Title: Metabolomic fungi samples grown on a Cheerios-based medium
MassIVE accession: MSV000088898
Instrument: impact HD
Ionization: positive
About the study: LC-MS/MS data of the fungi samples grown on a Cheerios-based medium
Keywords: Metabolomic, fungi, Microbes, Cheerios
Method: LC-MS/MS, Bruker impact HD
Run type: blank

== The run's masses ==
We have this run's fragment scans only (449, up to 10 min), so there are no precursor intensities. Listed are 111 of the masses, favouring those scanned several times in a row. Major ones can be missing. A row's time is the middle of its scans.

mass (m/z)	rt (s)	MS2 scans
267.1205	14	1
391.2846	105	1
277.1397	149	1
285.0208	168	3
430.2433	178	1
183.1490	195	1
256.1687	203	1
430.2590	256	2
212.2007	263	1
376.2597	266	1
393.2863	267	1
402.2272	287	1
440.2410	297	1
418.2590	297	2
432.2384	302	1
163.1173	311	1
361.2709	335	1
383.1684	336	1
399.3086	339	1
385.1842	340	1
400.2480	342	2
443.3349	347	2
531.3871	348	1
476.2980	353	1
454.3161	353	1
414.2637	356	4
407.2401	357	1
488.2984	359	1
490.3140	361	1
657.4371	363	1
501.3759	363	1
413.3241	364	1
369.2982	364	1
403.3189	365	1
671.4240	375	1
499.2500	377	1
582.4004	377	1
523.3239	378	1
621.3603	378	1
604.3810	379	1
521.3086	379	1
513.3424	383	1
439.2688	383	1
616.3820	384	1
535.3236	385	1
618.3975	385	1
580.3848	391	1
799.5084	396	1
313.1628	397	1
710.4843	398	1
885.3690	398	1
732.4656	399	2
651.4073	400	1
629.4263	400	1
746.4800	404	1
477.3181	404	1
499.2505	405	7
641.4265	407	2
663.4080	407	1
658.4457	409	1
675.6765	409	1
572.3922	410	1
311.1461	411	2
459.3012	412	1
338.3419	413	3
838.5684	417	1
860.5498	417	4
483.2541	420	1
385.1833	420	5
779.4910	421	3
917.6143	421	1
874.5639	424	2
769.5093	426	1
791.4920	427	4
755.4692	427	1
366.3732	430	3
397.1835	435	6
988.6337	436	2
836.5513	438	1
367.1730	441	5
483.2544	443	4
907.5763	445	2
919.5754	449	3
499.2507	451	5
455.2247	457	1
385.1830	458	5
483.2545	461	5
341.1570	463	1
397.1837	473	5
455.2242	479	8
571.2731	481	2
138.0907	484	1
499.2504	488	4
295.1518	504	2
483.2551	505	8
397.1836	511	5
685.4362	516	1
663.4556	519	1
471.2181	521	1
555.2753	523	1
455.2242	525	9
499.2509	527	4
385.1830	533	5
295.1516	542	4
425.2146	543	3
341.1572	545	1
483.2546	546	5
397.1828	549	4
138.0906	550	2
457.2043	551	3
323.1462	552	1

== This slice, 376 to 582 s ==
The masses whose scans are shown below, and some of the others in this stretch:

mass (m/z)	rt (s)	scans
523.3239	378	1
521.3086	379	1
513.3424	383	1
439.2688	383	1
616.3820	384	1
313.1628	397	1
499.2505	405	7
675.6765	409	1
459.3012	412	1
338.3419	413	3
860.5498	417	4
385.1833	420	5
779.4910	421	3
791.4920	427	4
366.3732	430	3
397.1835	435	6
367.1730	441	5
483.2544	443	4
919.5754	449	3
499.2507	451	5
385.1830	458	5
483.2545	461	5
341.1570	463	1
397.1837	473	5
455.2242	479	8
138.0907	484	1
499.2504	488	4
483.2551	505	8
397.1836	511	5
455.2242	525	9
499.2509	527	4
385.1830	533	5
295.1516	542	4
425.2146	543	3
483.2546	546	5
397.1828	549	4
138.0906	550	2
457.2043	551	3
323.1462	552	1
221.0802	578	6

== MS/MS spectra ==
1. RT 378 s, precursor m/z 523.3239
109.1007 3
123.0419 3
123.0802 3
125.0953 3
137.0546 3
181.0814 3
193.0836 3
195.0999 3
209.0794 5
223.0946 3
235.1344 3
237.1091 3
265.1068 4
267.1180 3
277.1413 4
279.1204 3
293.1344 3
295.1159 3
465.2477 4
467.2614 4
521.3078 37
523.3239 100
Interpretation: Low-mass fragments fit 109.1007 C8H13+. Formula: undetermined. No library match.

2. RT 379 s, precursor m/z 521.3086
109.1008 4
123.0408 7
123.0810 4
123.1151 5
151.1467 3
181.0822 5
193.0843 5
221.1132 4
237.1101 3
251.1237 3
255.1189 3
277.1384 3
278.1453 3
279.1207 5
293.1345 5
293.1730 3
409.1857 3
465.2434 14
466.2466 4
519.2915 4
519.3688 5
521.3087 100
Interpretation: C27H46NaO8+; most likely C27H46O8 as [M+Na]+. No structure assigned. A better scan would help confirm this.
Peak assignments: m/z 521.3087 C27H46NaO8+ precursor; m/z 465.2434 C23H38NaO8+ (loss of C4H8); m/z 409.1857 C19H30NaO8+; m/z 293.1345 C14H22NaO5+; m/z 277.1384 C14H22NaO4+; m/z 251.1237 C12H20NaO4+; m/z 221.1132 C11H18NaO3+; m/z 109.1008 C8H13+

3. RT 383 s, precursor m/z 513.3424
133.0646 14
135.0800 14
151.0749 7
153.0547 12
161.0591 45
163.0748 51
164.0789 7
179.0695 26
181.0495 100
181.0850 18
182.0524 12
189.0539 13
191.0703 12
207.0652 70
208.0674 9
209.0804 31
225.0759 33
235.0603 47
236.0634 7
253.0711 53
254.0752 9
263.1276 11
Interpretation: C28H49O8+; most likely C28H48O8 as [M+H]+. No structure assigned.
Peak assignments: m/z 263.1276 C15H19O4+; m/z 253.0711 C12H13O6+; m/z 235.0603 C12H11O5+; m/z 225.0759 C11H13O5+; m/z 207.0652 C11H11O4+; m/z 191.0703 C11H11O3+; m/z 189.0539 C11H9O3+; m/z 181.0495 C9H9O4+; m/z 163.0748 C10H11O2+; m/z 161.0591 C10H9O2+; m/z 153.0547 C8H9O3+; m/z 151.0749 C9H11O2+; m/z 135.0800 C9H11O+; m/z 133.0646 C9H9O+

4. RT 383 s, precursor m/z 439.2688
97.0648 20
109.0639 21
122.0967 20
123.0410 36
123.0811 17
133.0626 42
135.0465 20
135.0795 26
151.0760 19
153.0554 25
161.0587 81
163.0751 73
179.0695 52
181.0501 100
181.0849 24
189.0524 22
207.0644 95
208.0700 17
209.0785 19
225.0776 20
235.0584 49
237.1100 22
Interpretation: C24H39O7+; most likely C24H38O7 as [M+H]+. No structure assigned.
Peak assignments: m/z 235.0584 C12H11O5+; m/z 207.0644 C11H11O4+; m/z 181.0501 C9H9O4+; m/z 163.0751 C10H11O2+; m/z 161.0587 C10H9O2+; m/z 153.0554 C8H9O3+; m/z 151.0760 C9H11O2+; m/z 135.0795 C9H11O+; m/z 109.0639 C7H9O+; m/z 97.0648 C6H9O+

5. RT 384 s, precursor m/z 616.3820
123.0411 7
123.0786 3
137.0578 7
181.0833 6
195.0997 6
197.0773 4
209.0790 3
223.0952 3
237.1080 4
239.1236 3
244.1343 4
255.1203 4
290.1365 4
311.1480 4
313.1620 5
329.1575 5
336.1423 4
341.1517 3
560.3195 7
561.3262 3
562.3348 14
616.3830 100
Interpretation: Neutral losses: C4H8 to 560.3195. Tentative formulas, best first: C33H55NNaO8+ 0.14. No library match.

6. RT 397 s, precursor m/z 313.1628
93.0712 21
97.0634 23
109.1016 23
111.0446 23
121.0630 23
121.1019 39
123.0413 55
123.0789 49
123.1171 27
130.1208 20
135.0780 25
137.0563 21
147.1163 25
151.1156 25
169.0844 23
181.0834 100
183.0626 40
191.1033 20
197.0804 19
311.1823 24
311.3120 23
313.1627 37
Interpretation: Ion formula probably C14H26NaO6+. This spectrum alone may not be enough to confirm it.
Peak assignments: m/z 313.1627 C14H26NaO6+ precursor; m/z 191.1033 C10H16NaO2+; m/z 183.0626 C7H12NaO4+; m/z 147.1163 C11H15+; m/z 135.0780 C7H12NaO+; m/z 123.1171 C9H15+; m/z 121.1019 C9H13+; m/z 121.0630 C6H10NaO+; m/z 111.0446 C6H7O2+; m/z 109.1016 C8H13+

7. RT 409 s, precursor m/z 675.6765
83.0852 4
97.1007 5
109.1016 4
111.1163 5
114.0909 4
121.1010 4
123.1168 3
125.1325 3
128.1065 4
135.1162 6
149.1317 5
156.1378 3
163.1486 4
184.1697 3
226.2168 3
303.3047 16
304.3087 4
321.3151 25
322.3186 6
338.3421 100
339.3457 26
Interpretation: The ion is C44H87N2O2+. Class: Fatty Acyls.
Peak assignments: m/z 338.3421 C22H44NO+; m/z 321.3151 C22H41O+; m/z 303.3047 C22H39+; m/z 149.1317 C11H17+; m/z 135.1162 C10H15+; m/z 114.0909 C6H12NO+; m/z 111.1163 C8H15+; m/z 109.1016 C8H13+; m/z 97.1007 C7H13+

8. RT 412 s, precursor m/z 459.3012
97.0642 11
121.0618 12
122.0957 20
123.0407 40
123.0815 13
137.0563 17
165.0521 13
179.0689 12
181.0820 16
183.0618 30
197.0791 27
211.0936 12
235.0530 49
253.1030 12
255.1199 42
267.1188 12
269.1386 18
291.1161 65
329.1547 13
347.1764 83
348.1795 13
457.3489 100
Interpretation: Formula: undetermined. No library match.

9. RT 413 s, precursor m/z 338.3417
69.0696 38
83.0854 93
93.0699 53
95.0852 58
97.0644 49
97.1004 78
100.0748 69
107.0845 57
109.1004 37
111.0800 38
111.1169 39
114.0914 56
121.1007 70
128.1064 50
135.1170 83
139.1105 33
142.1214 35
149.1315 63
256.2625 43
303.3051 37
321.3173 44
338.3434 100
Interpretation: The ion is C22H44NO+. Class: Fatty Acyls.
Peak assignments: m/z 338.3434 C22H44NO+ precursor; m/z 303.3051 C22H39+ (loss of H2O + NH3); m/z 256.2625 C16H34NO+ (loss of C6H10); m/z 149.1315 C11H17+; m/z 142.1214 C8H16NO+; m/z 139.1105 C9H15O+; m/z 135.1170 C10H15+; m/z 128.1064 C7H14NO+; m/z 121.1007 C9H13+; m/z 114.0914 C6H12NO+; m/z 111.1169 C8H15+; m/z 111.0800 C7H11O+; m/z 109.1004 C8H13+; m/z 107.0845 C8H11+; m/z 100.0748 C5H10NO+; m/z 97.1004 C7H13+; m/z 97.0644 C6H9O+; m/z 95.0852 C7H11+; m/z 93.0699 C7H9+; m/z 83.0854 C6H11+; m/z 69.0696 C5H9+

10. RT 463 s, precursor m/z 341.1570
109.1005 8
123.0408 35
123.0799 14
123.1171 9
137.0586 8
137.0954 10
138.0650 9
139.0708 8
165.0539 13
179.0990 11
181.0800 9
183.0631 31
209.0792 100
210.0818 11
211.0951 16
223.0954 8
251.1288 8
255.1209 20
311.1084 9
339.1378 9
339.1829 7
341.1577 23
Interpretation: Ion formula probably C15H26NaO7+. This spectrum alone may not be enough to confirm it.
Peak assignments: m/z 341.1577 C15H26NaO7+ precursor; m/z 311.1084 C13H20NaO7+ (loss of C2H6); m/z 251.1288 C14H19O4+; m/z 223.0954 C12H15O4+; m/z 183.0631 C7H12NaO4+; m/z 165.0539 C9H9O3+; m/z 137.0954 C9H13O+; m/z 123.1171 C9H15+; m/z 109.1005 C8H13+

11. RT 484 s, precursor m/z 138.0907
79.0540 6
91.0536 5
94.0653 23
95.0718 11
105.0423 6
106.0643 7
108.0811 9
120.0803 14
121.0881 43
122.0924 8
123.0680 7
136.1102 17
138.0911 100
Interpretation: C8H12NO+; most likely C8H11NO as [M+H]+. No structure assigned.
Peak assignments: m/z 138.0911 C8H12NO+ precursor; m/z 120.0803 C8H10N+ (loss of H2O); m/z 108.0811 C7H10N+ (loss of CH2O); m/z 106.0643 C7H8N+ (loss of CH4O); m/z 94.0653 C6H8N+ (loss of C2H4O); m/z 91.0536 C7H7+ (loss of CH5NO); m/z 79.0540 C6H7+ (loss of C2H5NO)

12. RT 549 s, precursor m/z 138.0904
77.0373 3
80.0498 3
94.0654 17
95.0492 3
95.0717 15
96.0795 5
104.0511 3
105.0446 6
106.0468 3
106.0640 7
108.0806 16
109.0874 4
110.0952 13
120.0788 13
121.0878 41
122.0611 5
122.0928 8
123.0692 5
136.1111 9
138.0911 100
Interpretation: C8H12NO+; most likely C8H11NO as [M+H]+. No structure assigned.
Peak assignments: m/z 138.0911 C8H12NO+ precursor; m/z 122.0611 C7H8NO+ (loss of CH4); m/z 110.0952 C7H12N+ (loss of CO); m/z 108.0806 C7H10N+ (loss of CH2O); m/z 106.0640 C7H8N+ (loss of CH4O); m/z 96.0795 C6H10N+ (loss of C2H2O); m/z 95.0492 C6H7O+ (loss of C2H5N); m/z 94.0654 C6H8N+ (loss of C2H4O); m/z 80.0498 C5H6N+ (loss of C3H6O); m/z 77.0373 C6H5+ (loss of C2H7NO)

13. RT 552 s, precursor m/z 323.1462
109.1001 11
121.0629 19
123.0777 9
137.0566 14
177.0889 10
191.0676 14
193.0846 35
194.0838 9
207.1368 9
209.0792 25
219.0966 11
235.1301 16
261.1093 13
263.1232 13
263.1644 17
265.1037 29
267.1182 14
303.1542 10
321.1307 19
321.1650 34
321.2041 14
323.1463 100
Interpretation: Ion formula probably C15H24NaO6+. This spectrum alone may not be enough to confirm it.
Peak assignments: m/z 323.1463 C15H24NaO6+ precursor; m/z 267.1182 C12H20NaO5+ (loss of C3H4O); m/z 265.1037 C12H18NaO5+ (loss of C3H6O); m/z 263.1232 C13H20NaO4+ (loss of C2H4O2); m/z 261.1093 C13H18NaO4+ (loss of C2H6O2); m/z 235.1301 C12H20NaO3+ (loss of C3H4O3); m/z 207.1368 C13H19O2+; m/z 191.0676 C9H12NaO3+; m/z 177.0889 C9H14NaO2+; m/z 121.0629 C6H10NaO+; m/z 109.1001 C8H13+

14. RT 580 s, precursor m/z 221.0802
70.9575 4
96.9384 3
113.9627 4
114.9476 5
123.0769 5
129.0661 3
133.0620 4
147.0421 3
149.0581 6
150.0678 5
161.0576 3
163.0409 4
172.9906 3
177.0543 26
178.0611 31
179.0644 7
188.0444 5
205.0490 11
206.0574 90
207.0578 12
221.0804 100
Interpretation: Tentative formulas, best first: C12H13O4+ 0.95. Assuming C12H13O4+: fragment formulas: 205.0490 C11H9O4+, 177.0543 C10H9O3+, 149.0581 C9H9O2+. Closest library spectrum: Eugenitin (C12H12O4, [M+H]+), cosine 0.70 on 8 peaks; too weak to name it.

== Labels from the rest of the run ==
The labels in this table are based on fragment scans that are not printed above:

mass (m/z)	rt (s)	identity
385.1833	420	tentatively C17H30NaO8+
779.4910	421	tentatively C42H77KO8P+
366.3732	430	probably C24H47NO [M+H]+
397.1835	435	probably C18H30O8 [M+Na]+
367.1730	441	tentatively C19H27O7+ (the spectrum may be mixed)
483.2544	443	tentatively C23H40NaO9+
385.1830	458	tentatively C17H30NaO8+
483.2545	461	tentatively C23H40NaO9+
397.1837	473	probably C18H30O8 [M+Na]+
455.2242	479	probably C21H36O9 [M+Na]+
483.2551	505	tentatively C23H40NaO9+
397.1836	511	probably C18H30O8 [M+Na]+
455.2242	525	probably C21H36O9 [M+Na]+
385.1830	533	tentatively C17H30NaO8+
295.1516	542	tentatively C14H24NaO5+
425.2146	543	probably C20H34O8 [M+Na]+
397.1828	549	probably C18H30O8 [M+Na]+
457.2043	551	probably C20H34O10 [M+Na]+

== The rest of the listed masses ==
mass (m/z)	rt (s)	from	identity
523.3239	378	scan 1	no label
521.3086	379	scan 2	probably C27H46O8 [M+Na]+
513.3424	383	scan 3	probably C28H48O8 [M+H]+
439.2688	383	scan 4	probably C24H38O7 [M+H]+
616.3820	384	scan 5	no label
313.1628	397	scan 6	tentatively C14H26NaO6+
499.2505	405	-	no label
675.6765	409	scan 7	C44H87N2O2+
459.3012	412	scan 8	no label
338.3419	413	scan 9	C22H44NO+
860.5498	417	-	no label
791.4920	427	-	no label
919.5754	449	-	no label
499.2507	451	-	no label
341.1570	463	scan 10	tentatively C15H26NaO7+
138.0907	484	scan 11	probably C8H11NO [M+H]+
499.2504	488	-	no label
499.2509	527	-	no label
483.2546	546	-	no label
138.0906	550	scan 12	probably C8H11NO [M+H]+
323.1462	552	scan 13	tentatively C15H24NaO6+
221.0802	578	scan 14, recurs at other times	no label (perhaps background, or a peak's tail)